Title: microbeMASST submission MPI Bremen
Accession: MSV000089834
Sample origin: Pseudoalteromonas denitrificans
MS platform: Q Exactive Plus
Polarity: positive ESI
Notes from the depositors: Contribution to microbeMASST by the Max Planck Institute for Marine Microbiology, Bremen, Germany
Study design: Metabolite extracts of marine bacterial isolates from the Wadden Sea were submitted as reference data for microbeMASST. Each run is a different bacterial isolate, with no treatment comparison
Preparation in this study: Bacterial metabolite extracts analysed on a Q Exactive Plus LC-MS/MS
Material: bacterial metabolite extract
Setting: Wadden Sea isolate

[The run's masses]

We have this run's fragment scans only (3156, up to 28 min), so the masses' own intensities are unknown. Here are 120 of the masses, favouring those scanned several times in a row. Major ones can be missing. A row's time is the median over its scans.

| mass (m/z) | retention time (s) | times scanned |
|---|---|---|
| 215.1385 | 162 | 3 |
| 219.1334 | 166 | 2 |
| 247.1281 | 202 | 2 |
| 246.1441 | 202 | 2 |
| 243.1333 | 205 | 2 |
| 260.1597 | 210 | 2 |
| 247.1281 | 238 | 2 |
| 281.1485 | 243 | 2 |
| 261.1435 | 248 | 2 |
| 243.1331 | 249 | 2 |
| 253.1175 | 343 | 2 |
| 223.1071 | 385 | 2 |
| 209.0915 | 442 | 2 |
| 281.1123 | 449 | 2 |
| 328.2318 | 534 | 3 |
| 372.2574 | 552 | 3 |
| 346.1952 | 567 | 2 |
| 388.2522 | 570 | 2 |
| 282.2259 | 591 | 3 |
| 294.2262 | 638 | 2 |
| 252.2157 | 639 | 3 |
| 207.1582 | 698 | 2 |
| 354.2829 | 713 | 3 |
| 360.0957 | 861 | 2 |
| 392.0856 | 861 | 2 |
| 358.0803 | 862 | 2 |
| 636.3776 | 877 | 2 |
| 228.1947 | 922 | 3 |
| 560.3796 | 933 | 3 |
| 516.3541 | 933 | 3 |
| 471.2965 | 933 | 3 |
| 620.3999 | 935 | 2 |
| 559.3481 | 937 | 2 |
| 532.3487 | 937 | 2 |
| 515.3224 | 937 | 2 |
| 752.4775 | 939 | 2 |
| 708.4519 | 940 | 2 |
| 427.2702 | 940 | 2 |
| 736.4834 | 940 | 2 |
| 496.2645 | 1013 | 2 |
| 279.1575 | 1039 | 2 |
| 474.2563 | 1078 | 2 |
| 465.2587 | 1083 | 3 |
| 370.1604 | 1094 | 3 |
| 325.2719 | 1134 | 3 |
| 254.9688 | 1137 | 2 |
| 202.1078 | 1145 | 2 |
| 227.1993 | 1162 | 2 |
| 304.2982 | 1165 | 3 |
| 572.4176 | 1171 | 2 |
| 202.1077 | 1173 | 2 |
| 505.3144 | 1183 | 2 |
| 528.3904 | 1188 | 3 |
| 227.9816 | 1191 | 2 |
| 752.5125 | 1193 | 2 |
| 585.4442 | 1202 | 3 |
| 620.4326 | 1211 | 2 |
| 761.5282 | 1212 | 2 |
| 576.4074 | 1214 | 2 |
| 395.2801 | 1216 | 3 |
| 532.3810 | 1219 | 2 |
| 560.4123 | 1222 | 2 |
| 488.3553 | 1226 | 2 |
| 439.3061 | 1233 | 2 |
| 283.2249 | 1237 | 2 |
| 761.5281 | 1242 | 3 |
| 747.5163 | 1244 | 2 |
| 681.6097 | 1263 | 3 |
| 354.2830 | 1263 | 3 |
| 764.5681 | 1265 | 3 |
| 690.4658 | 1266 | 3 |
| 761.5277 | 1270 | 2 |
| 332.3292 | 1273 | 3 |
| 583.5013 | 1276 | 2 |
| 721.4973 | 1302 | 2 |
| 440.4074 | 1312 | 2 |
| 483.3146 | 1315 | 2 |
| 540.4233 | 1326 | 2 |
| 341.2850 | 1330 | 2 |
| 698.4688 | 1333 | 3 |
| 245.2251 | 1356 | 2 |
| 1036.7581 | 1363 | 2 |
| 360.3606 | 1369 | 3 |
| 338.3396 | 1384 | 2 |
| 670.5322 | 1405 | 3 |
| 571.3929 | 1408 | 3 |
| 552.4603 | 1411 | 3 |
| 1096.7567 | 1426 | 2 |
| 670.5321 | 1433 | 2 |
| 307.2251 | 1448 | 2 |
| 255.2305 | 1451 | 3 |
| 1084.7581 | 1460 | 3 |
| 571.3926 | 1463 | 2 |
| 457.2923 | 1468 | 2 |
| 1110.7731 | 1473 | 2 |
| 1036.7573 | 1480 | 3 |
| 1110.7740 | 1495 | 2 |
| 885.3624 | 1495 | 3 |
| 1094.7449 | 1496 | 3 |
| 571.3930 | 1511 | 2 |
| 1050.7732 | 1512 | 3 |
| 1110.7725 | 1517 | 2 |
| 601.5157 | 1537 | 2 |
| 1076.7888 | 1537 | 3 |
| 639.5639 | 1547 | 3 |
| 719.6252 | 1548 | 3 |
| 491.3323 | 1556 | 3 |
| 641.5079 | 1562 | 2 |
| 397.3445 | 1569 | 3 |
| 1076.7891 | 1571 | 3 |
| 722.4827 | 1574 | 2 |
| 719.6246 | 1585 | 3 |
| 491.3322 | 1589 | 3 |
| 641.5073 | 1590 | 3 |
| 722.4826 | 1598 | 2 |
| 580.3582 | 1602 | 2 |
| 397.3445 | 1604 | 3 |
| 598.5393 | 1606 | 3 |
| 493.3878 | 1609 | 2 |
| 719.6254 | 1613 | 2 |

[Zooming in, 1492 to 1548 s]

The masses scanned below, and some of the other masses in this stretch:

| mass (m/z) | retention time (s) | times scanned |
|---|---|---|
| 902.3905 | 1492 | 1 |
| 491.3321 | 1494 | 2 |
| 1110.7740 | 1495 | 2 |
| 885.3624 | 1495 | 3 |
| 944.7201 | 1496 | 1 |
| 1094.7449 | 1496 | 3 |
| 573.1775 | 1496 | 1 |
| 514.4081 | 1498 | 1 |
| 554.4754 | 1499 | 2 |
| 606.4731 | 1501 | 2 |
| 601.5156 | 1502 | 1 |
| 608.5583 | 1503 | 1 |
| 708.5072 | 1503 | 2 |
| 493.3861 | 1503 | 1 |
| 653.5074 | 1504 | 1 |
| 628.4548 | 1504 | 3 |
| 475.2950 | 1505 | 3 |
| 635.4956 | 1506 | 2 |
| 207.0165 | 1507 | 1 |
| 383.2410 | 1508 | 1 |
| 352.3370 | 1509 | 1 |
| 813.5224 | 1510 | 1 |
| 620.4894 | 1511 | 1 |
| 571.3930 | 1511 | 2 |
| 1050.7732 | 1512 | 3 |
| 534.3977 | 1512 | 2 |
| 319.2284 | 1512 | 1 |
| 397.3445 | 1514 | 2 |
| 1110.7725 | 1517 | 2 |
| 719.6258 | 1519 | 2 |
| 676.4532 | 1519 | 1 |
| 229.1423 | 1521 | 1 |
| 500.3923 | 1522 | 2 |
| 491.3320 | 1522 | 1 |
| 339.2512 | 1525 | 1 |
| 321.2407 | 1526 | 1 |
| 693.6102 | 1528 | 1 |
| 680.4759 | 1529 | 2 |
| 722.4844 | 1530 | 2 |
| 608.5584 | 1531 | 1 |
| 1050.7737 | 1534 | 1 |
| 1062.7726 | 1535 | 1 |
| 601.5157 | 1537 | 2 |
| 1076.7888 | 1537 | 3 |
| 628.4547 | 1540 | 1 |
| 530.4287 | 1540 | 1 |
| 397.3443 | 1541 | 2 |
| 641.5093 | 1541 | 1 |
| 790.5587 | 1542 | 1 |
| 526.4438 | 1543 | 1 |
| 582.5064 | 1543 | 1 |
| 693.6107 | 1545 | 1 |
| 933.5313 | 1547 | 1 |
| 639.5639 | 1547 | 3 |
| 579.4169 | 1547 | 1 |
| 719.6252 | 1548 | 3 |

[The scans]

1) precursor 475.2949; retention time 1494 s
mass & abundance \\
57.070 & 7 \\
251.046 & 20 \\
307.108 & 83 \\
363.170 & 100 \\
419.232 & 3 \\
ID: [M+H]+ of C28H43O4P; best candidate, uncertain: bis(2,4-ditert-butylphenyl) hydrogen phosphate, CC(C)(C)c1ccc(OP(=O)(O)Oc2ccc(C(C)(C)C)cc2C(C)(C)C)c(C(C)(C)C)c1. Confidence 0.59. Class: Organic phosphoric acids and derivatives.
Possible structures for C28H43O4P [M+H]+ (probability): bis(2,4-ditert-butylphenyl) hydrogen phosphate, CC(C)(C)c1ccc(OP(=O)(O)Oc2ccc(C(C)(C)C)cc2C(C)(C)C)c(C(C)(C)C)c1 (0.59); something else (0.41)
Peak formulas, by exact mass: 57.070: C4H9+; 251.046: C12H12O4P+; 307.108: C16H20O4P+; 363.170: C20H28O4P+

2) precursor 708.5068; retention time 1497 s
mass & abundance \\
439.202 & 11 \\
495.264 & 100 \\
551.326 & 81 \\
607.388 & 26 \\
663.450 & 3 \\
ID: Tentative formulas, best first: C46H66N3O3+, score 0.22.

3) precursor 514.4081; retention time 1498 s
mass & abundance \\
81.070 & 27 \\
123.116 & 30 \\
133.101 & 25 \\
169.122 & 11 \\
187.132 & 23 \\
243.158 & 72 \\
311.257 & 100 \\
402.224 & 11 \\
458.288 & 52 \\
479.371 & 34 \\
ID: Tentative composition C29H56NO6+.
Peak formulas, by exact mass: 81.070: C6H9+; 123.116: C9H15+; 133.101: C10H13+; 169.122: C10H17O2+; 187.132: C10H19O3+; 243.158: C13H23O4+; 311.257: C19H35O3+; 479.371: C29H51O5+ loss of H2O + NH3

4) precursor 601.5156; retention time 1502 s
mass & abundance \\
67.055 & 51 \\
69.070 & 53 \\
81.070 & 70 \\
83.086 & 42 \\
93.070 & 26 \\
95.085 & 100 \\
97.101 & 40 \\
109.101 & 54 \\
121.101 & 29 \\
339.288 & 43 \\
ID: Ion C39H69O4+, likely [M+H-H2O]+ of C39H70O5; structure open. Confidence 0.89.
Peak formulas, by exact mass: 67.055: C5H7+; 69.070: C5H9+; 81.070: C6H9+; 83.086: C6H11+; 93.070: C7H9+; 95.085: C7H11+; 97.101: C7H13+; 109.101: C8H13+; 121.101: C9H13+; 339.288: C21H39O3+

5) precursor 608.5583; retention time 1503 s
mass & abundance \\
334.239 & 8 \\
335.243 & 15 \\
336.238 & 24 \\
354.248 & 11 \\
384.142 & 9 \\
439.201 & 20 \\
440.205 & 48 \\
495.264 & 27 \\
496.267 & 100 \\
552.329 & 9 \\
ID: Tentative composition C38H74NO4+. Some main peaks are unassigned, so the spectrum may be mixed.

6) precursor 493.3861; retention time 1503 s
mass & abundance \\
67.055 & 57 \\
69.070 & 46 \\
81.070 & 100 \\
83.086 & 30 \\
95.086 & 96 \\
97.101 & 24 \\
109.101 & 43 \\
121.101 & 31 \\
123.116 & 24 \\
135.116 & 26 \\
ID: Formula only (level 4): C30H52O5, [M+H]+.
Peak formulas, by exact mass: 67.055: C5H7+; 69.070: C5H9+; 81.070: C6H9+; 83.086: C6H11+; 95.086: C7H11+; 97.101: C7H13+; 109.101: C8H13+; 121.101: C9H13+; 123.116: C9H15+; 135.116: C10H15+

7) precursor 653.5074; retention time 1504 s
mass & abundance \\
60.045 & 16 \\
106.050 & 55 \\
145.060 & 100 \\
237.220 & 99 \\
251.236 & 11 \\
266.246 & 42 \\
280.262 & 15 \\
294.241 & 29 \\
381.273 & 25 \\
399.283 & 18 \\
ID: Ion C37H69N2O7+, likely [M+H]+ of C37H68N2O7; structure open. Confidence 1.00. Class: Carboxylic acids and derivatives.
Possible structures for C37H68N2O7 [M+H]+ (probability): CC(C)CCCCCCCC=CCCC(=O)OC(CCCCCCCCCCCC(C)C)CC(=O)NCC(=O)NC(CO)C(=O)O (0.20); CCCCCCC=CCCCCCCCC(=O)OC(CCCCCCCC)CCCCCCC(=O)NCC(=O)NC(CO)C(=O)O (0.16); something else (0.64)
Peak formulas, by exact mass: 60.045: C2H6NO+; 106.050: C3H8NO3+; 145.060: C5H9N2O3+; 237.220: C16H29O+; 251.236: C17H31O+; 266.246: C17H32NO+; 280.262: C18H34NO+; 294.241: C18H32NO2+; 381.273: C21H37N2O4+; 399.283: C21H39N2O5+

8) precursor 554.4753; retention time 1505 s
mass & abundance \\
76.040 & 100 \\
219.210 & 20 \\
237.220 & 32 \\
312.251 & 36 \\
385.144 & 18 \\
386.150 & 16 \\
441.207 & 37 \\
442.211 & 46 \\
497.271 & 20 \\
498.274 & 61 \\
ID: Ion C33H64NO5+, likely [M+H]+ of C33H63NO5; structure open. Confidence 0.99.
Possible structures for C33H63NO5 [M+H]+ (probability): Topostin B-553, CCCCCCCCCCCCCC(CC(=O)NCC(=O)O)OC(=O)CCCCCCCCCCCC(C)C (0.10); CC(C)CCCCCCCCCCCC(=O)OC(CCCCCCCCCCC(C)C)CC(=O)NCC(=O)O (0.08); NAGly 15:0/16:0, CCCCCCCCCCCCCCC(=O)OC(CCCCCCCC)CCCCCCC(=O)NCC(=O)O (0.04); something else (0.78)
Peak formulas, by exact mass: 76.040: C2H6NO2+; 219.210: C16H27+; 237.220: C16H29O+; 312.251: C18H34NO3+

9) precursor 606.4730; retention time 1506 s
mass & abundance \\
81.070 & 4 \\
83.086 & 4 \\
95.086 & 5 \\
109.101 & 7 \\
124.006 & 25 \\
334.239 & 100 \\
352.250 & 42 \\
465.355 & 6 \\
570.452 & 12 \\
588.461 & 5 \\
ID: Ion C33H68NO6S+, likely [M+H]+ of C33H67NO6S; structure open. Confidence 0.86. Class: Fatty Acyls.
Possible structures for C33H67NO6S [M+H]+ (probability): CC(C)CCCCCCCCCCCC(O)C(=O)NC(CS(=O)(=O)O)C(O)CCCCCCCCCCCC(C)C (in silico) (0.07); CCCCCCCCCCCCCCC(O)C(=O)NC(CS(=O)(=O)O)C(O)CCCCCCCCCCCCCC (0.04); something else (0.89)
Peak formulas, by exact mass: 81.070: C6H9+; 83.086: C6H11+; 95.086: C7H11+; 109.101: C8H13+; 124.006: C2H6NO3S+; 334.239: C17H36NO3S+; 352.250: C17H38NO4S+; 570.452: C33H64NO4S+ loss of 2 H2O

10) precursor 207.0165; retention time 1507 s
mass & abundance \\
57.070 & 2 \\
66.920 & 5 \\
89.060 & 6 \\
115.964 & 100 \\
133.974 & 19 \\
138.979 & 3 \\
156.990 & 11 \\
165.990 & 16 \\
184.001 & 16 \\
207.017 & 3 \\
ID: Likely inorganic or metal-containing ion. Confidence 0.80.

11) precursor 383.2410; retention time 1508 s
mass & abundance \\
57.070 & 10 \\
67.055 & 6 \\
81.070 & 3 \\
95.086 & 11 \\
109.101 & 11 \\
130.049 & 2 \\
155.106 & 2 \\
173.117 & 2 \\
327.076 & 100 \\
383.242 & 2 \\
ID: Low-mass fragments fit 109.101 C8H13+, 95.086 C7H11+, 67.055 C5H7+, 57.070 C4H9+.

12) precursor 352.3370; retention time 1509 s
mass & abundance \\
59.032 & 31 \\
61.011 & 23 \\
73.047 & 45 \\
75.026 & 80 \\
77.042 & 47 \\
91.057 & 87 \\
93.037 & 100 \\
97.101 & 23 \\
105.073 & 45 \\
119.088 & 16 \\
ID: Low-mass fragments fit 97.101 C7H13+.

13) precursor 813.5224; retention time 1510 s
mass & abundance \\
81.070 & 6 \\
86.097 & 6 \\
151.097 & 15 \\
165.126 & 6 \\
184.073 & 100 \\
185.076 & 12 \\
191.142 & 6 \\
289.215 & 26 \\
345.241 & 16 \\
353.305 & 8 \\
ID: Low-mass fragments fit 86.097 C5H12N+, 81.070 C6H9+.

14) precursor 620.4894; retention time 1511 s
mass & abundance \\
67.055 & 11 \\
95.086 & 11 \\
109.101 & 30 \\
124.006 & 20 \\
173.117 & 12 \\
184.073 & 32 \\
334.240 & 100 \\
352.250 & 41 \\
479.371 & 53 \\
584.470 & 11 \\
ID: Tentative formulas, best first: C34H70NO6S+, score 0.22. Neutral losses: 2 H2O to 584.470. Low-mass fragments fit 109.101 C8H13+, 95.086 C7H11+, 67.055 C5H7+.

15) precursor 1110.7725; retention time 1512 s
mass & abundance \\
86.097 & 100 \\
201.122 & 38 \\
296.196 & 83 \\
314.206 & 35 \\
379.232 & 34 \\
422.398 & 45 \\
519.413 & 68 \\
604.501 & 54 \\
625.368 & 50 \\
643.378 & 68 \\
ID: Low-mass fragments fit 86.097 C5H12N+.

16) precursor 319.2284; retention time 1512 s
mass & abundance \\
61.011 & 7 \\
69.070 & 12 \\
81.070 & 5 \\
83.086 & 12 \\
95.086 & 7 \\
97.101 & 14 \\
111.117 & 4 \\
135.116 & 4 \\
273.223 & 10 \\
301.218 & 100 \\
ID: Ion C17H35O3S+; neutral C17H34O3S, RDBE 1; structure open.
Peak formulas, by exact mass: 61.011: C2H5S+; 69.070: C5H9+; 81.070: C6H9+; 83.086: C6H11+; 95.086: C7H11+; 97.101: C7H13+; 111.117: C8H15+; 135.116: C10H15+; 273.223: C16H33OS+ loss of CH2O2; 301.218: C17H33O2S+ loss of H2O

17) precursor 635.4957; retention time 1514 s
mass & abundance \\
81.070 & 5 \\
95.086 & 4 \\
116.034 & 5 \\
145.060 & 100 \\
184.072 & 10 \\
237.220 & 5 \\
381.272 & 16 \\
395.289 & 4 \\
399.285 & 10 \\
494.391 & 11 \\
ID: Tentative composition C37H67N2O6+. Confidence 0.51.
Peak formulas, by exact mass: 81.070: C6H9+; 95.086: C7H11+; 116.034: C4H6NO3+; 145.060: C5H9N2O3+; 237.220: C16H29O+; 381.272: C21H37N2O4+; 395.289: C22H39N2O4+; 399.285: C21H39N2O5+

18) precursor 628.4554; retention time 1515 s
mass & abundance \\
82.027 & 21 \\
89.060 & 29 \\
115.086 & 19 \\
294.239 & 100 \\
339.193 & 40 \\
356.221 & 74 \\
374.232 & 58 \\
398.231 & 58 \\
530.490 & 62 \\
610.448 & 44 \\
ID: Neutral losses: H2O to 610.448. Low-mass fragments fit 115.086 C5H11N2O+, 89.060 C4H9O2+.

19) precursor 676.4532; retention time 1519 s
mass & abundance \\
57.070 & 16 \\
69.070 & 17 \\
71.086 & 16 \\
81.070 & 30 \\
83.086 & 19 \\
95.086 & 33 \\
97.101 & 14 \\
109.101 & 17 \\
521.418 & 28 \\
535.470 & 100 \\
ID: Tentative formulas, best first: C35H67NO9P+, score 0.16. Low-mass fragments fit 109.101 C8H13+, 97.101 C7H13+, 95.086 C7H11+, 83.086 C6H11+, 81.070 C6H9+, 71.086 C5H11+, 69.070 C5H9+, 57.070 C4H9+.

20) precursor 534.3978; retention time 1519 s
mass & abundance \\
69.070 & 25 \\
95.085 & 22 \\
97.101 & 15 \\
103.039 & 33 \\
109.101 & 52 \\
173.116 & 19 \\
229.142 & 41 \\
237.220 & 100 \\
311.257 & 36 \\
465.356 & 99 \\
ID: Tentative composition C28H56NO8+.
Peak formulas, by exact mass: 69.070: C5H9+; 95.085: C7H11+; 97.101: C7H13+; 103.039: C4H7O3+; 109.101: C8H13+; 229.142: C12H21O4+; 237.220: C16H29O+; 311.257: C19H35O3+

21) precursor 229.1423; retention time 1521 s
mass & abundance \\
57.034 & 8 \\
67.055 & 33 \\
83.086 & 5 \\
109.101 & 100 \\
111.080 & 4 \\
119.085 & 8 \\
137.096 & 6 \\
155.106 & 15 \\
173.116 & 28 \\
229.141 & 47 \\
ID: Ion C12H21O4+, likely [M+H]+ of C12H20O4; structure open. Confidence 0.95.
Peak formulas, by exact mass: 57.034: C3H5O+; 67.055: C5H7+; 83.086: C6H11+; 109.101: C8H13+; 111.080: C7H11O+; 119.085: C9H11+; 137.096: C9H13O+ loss of C3H8O3; 155.106: C9H15O2+ loss of C3H6O2; 173.116: C9H17O3+ loss of C3H4O; 229.141: C12H21O4+ precursor

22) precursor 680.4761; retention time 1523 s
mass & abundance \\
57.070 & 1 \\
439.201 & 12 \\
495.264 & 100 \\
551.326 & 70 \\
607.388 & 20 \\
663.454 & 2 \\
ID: [M+NH4]+ of C42H63O4P; best candidate, uncertain: Tris(2,4-di-tert-butylphenyl)phosphate, CC(C)(C)c1ccc(OP(=O)(Oc2ccc(C(C)(C)C)cc2C(C)(C)C)Oc2ccc(C(C)(C)C)cc2C(C)(C)C)c(C(C)(C)C)c1. Confidence 0.64.
Possible structures for C42H63O4P [M+NH4]+ (probability): Tris(2,4-di-tert-butylphenyl)phosphate, CC(C)(C)c1ccc(OP(=O)(Oc2ccc(C(C)(C)C)cc2C(C)(C)C)Oc2ccc(C(C)(C)C)cc2C(C)(C)C)c(C(C)(C)C)c1 (0.64); something else (0.36)
Peak formulas, by exact mass: 439.201: C26H32O4P+; 495.264: C30H40O4P+; 551.326: C34H48O4P+; 607.388: C38H56O4P+ loss of C4H11N

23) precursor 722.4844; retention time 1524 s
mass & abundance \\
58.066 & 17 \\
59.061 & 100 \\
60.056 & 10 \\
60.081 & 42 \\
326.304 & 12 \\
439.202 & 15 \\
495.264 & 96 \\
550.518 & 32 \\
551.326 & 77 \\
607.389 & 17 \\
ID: Low-mass fragments fit 60.081 C3H10N+, 59.061 C2H7N2+, 58.066 C3H8N+.

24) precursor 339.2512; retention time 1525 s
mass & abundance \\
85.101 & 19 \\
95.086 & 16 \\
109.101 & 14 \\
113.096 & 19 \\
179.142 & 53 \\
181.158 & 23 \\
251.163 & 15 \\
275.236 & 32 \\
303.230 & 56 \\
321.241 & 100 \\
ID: Ion C20H35O4+, likely [M+H]+ of C20H34O4; structure open. Confidence 0.86.
Peak formulas, by exact mass: 85.101: C6H13+; 95.086: C7H11+; 109.101: C8H13+; 113.096: C7H13O+; 179.142: C12H19O+; 181.158: C12H21O+; 251.163: C15H23O3+ loss of C5H12O; 275.236: C19H31O+ loss of CH2O2 + H2O; 303.230: C20H31O2+ loss of 2 H2O; 321.241: C20H33O3+ loss of H2O

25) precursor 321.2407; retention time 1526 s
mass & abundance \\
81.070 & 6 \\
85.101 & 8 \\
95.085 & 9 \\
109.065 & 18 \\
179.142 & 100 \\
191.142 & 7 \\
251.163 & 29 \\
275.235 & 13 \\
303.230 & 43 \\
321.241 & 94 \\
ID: Appears at about the same time as scan 24, and the two masses fit one molecule, C20H34O4, as [M+H]+ there and [M+H-H2O]+ here. The ion is then C20H33O3+.
Peak formulas, by exact mass: 81.070: C6H9+; 85.101: C6H13+; 95.085: C7H11+; 109.065: C7H9O+; 179.142: C12H19O+; 191.142: C13H19O+; 251.163: C15H23O3+ loss of C5H10; 275.235: C19H31O+ loss of CH2O2; 303.230: C20H31O2+ loss of H2O; 321.241: C20H33O3+ precursor

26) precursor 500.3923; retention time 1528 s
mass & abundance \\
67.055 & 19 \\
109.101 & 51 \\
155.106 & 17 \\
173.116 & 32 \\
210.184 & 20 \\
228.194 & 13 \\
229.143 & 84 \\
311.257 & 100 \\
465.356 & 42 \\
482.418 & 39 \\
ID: Composition C28H54NO6+; not identified further. Confidence 0.99. Class: Glycerolipids.
Peak formulas, by exact mass: 67.055: C5H7+; 109.101: C8H13+; 155.106: C9H15O2+; 173.116: C9H17O3+; 210.184: C13H24NO+; 228.194: C13H26NO2+; 229.143: C12H21O4+; 311.257: C19H35O3+; 465.356: C28H49O5+ loss of H2O + NH3

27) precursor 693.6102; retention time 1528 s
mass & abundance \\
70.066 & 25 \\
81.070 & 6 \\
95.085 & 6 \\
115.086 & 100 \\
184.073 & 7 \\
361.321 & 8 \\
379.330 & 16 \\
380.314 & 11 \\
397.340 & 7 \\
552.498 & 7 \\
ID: Ion C42H81N2O5+, likely [M+H]+ of C42H80N2O5; structure open. Confidence 0.96.
Possible structures for C42H80N2O5 [M+H]+ (probability): CCCCCCCCCCCCCCCC(CC(=O)NC(CCCN)C(=O)O)OC(=O)CCCCCCCCCC1CC1CCCCCC (0.24); CCCCCCCCCC=CCCCCCCCC(=O)OC(CCCCCCCCC)CCCCCCCC(=O)NC(CCCN)C(=O)O (0.03); CCCCCCCCC=CCCCCCCCCC(=O)OC(CCCCCCCCCCCCCCC)CC(=O)NC(CCCN)C(=O)O (in silico) (0.03); something else (0.70)
Peak formulas, by exact mass: 70.066: C4H8N+; 81.070: C6H9+; 95.085: C7H11+; 115.086: C5H11N2O+; 361.321: C23H41N2O+; 379.330: C23H43N2O2+; 380.314: C23H42NO3+; 552.498: C34H66NO4+

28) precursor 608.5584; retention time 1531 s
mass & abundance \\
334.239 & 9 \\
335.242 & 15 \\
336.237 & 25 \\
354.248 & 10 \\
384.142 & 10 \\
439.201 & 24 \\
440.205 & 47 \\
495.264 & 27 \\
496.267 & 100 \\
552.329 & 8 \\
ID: Tentative composition C38H74NO4+. Some main peaks are unassigned, so the spectrum may be mixed.

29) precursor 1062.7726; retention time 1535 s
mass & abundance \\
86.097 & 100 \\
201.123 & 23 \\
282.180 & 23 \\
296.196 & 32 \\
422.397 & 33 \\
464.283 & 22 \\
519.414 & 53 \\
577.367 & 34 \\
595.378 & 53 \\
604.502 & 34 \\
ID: Low-mass fragments fit 86.097 C5H12N+.

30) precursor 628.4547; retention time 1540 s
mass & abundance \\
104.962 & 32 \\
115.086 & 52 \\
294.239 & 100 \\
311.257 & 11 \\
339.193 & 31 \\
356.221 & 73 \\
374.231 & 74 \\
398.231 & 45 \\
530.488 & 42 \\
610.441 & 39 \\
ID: Tentative composition C36H63NNaO6+. Another ion of the same compound would help confirm this. Confidence 0.62.
Peak formulas, by exact mass: 294.239: C16H33NNaO2+; 339.193: C20H28NaO3+; 398.231: C22H33NNaO4+; 610.441: C36H61NNaO5+ loss of H2O

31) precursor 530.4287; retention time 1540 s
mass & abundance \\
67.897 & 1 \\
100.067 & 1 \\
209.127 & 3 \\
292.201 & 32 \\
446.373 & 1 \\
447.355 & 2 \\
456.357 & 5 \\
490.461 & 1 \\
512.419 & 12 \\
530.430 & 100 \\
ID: Tentative composition C32H56N3O3+. Confidence 0.84.
Peak formulas, by exact mass: 209.127: C11H17N2O2+; 292.201: C16H26N3O2+; 446.373: C27H48N3O2+ loss of C5H8O; 456.357: C28H46N3O2+ loss of C4H10O; 512.419: C32H54N3O2+ loss of H2O; 530.430: C32H56N3O3+ precursor

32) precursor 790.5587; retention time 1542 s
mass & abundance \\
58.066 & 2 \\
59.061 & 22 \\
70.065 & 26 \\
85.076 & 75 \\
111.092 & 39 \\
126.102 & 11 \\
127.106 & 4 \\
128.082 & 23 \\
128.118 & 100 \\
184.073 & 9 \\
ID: Tentative composition C42H81NO10P+. This scan alone may not settle the call. Some main peaks are unassigned, so the spectrum may be mixed.

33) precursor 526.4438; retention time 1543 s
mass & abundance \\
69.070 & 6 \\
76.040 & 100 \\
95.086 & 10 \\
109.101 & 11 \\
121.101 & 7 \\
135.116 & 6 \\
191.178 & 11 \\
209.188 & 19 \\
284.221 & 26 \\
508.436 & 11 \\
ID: Ion C31H60NO5+, likely [M+H]+ of C31H59NO5; structure open. Confidence 0.97. Class: Carboxylic acids and derivatives.
Possible structures for C31H59NO5 [M+H]+ (probability): 2-(8-pentadecanoyloxytetradecanoylamino)acetic acid, CCCCCCCCCCCCCCC(=O)OC(CCCCCC)CCCCCCC(=O)NCC(=O)O (0.16); CCCCCCCCCCCC(CC(=O)NCC(=O)O)OC(=O)CCCCCCCCCCCC(C)C (in silico) (0.13); something else (0.71)
Peak formulas, by exact mass: 69.070: C5H9+; 76.040: C2H6NO2+; 95.086: C7H11+; 109.101: C8H13+; 121.101: C9H13+; 135.116: C10H15+; 191.178: C14H23+; 284.221: C16H30NO3+; 508.436: C31H58NO4+ loss of H2O

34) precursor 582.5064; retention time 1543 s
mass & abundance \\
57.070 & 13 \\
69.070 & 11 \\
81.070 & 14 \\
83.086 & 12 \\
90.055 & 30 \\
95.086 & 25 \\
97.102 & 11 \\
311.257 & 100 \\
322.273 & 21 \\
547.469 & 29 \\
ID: Composition C35H68NO5+; not identified further. Confidence 1.00.
Peak formulas, by exact mass: 57.070: C4H9+; 69.070: C5H9+; 81.070: C6H9+; 83.086: C6H11+; 95.086: C7H11+; 97.102: C7H13+; 311.257: C19H35O3+; 322.273: C20H36NO2+; 547.469: C35H63O4+ loss of H2O + NH3

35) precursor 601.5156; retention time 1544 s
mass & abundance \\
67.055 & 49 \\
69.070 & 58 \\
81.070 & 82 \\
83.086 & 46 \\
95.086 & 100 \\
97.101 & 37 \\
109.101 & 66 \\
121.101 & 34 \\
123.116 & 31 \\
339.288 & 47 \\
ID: Ion C39H69O4+, likely [M+H-H2O]+ of C39H70O5; structure open. Confidence 0.89. Class: Glycerolipids.
Peak formulas, by exact mass: 67.055: C5H7+; 69.070: C5H9+; 81.070: C6H9+; 83.086: C6H11+; 95.086: C7H11+; 97.101: C7H13+; 109.101: C8H13+; 121.101: C9H13+; 123.116: C9H15+; 339.288: C21H39O3+

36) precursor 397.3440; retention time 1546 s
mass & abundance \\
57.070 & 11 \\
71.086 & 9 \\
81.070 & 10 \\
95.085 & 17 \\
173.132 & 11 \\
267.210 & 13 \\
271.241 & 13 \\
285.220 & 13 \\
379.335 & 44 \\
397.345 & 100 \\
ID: Composition C28H45O+; not identified further. Confidence 1.00.
Peak formulas, by exact mass: 57.070: C4H9+; 71.086: C5H11+; 81.070: C6H9+; 95.085: C7H11+; 173.132: C13H17+; 267.210: C20H27+; 271.241: C20H31+; 285.220: C20H29O+; 379.335: C28H43+ loss of H2O; 397.345: C28H45O+ precursor

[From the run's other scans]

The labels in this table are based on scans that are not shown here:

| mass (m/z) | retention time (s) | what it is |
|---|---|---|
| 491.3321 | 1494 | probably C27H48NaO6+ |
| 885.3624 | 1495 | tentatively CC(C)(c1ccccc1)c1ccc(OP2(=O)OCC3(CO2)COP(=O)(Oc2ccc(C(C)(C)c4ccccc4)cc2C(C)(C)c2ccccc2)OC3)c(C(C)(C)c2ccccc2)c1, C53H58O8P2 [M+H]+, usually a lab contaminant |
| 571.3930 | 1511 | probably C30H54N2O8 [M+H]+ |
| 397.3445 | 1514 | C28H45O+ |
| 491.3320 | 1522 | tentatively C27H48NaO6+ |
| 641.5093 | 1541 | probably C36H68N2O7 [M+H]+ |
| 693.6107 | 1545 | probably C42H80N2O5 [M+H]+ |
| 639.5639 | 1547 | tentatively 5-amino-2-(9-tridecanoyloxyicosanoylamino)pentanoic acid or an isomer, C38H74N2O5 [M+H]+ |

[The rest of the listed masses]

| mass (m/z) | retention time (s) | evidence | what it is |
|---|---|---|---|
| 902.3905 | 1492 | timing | probably [M+NH4]+ of the molecule that gives 885.3624 (C53H58O8P2), usually a lab contaminant |
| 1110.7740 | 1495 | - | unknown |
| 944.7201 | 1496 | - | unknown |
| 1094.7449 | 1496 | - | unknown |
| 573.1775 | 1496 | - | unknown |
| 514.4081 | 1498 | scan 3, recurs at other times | tentatively C29H56NO6+ (perhaps background, or a peak's tail) |
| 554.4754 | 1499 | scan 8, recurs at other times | probably C33H63NO5 [M+H]+ (perhaps background, or a peak's tail) |
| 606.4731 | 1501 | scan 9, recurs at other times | probably C33H67NO6S [M+H]+ (perhaps background, or a peak's tail) |
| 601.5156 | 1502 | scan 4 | probably C39H70O5 [M+H-H2O]+ |
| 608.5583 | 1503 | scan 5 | tentatively C38H74NO4+ (the spectrum may be mixed) |
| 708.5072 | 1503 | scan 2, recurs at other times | unknown (perhaps background, or a peak's tail) |
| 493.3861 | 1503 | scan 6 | probably C30H52O5 [M+H]+ |
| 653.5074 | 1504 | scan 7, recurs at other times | probably C37H68N2O7 [M+H]+ (perhaps background, or a peak's tail) |
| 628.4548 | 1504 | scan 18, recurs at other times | unknown (perhaps background, or a peak's tail) |
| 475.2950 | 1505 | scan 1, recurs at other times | tentatively bis(2,4-ditert-butylphenyl) hydrogen phosphate, C28H43O4P [M+H]+, usually a lab contaminant (perhaps background, or a peak's tail) |
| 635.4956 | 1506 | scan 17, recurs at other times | tentatively C37H67N2O6+ (perhaps background, or a peak's tail) |
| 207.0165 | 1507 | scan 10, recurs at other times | probably an inorganic or metal-containing ion (perhaps background, or a peak's tail) |
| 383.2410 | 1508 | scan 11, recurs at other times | unknown (perhaps background, or a peak's tail) |
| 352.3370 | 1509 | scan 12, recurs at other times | unknown (perhaps background, or a peak's tail) |
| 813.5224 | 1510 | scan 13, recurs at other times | unknown (perhaps background, or a peak's tail) |
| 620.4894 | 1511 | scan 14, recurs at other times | unknown (perhaps background, or a peak's tail) |
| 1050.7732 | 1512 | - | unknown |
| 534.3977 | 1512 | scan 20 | tentatively C28H56NO8+ |
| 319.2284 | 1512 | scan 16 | C17H35O3S+ |
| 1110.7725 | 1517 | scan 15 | unknown |
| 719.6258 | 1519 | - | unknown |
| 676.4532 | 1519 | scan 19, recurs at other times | unknown (perhaps background, or a peak's tail) |
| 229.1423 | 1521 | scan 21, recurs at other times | probably C12H20O4 [M+H]+ (perhaps background, or a peak's tail) |
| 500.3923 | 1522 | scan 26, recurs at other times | C28H54NO6+ (perhaps background, or a peak's tail) |
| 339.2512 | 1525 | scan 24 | probably C20H34O4 [M+H]+ |
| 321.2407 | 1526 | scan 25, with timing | probably [M+H-H2O]+ of the molecule that gives 339.2512 (C20H34O4) |
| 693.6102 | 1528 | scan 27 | probably C42H80N2O5 [M+H]+ |
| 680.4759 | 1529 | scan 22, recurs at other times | tentatively Tris(2,4-di-tert-butylphenyl)phosphate, C42H63O4P [M+NH4]+, usually a lab contaminant (perhaps background, or a peak's tail) |
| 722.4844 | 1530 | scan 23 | unknown |
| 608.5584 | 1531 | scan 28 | tentatively C38H74NO4+ (the spectrum may be mixed) |
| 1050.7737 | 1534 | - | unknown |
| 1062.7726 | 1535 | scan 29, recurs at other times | unknown (perhaps background, or a peak's tail) |
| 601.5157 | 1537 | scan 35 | probably C39H70O5 [M+H-H2O]+ |
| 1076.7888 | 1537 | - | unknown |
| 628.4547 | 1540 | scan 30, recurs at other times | tentatively C36H63NNaO6+ (perhaps background, or a peak's tail) |
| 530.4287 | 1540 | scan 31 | tentatively C32H56N3O3+ |
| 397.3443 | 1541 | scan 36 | C28H45O+ |
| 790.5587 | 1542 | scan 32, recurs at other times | tentatively C42H81NO10P+ (the spectrum may be mixed) (perhaps background, or a peak's tail) |
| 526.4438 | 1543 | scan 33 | probably C31H59NO5 [M+H]+ |
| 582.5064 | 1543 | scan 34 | C35H68NO5+ |
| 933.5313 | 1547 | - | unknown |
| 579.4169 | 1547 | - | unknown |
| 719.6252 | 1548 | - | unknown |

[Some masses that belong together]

- At 1495 s, 2 masses probably come from one molecule, tentatively CC(C)(c1ccccc1)c1ccc(OP2(=O)OCC3(CO2)COP(=O)(Oc2ccc(C(C)(C)c4ccccc4)cc2C(C)(C)c2ccccc2)OC3)c(C(C)(C)c2ccccc2)c1 (C53H58O8P2), usually a lab contaminant: 885.3624 [M+H]+ and 902.3905 [M+NH4]+.
- At 1525 s, 2 masses probably come from one molecule, C20H34O4: 339.2512 [M+H]+ and 321.2407 [M+H-H2O]+.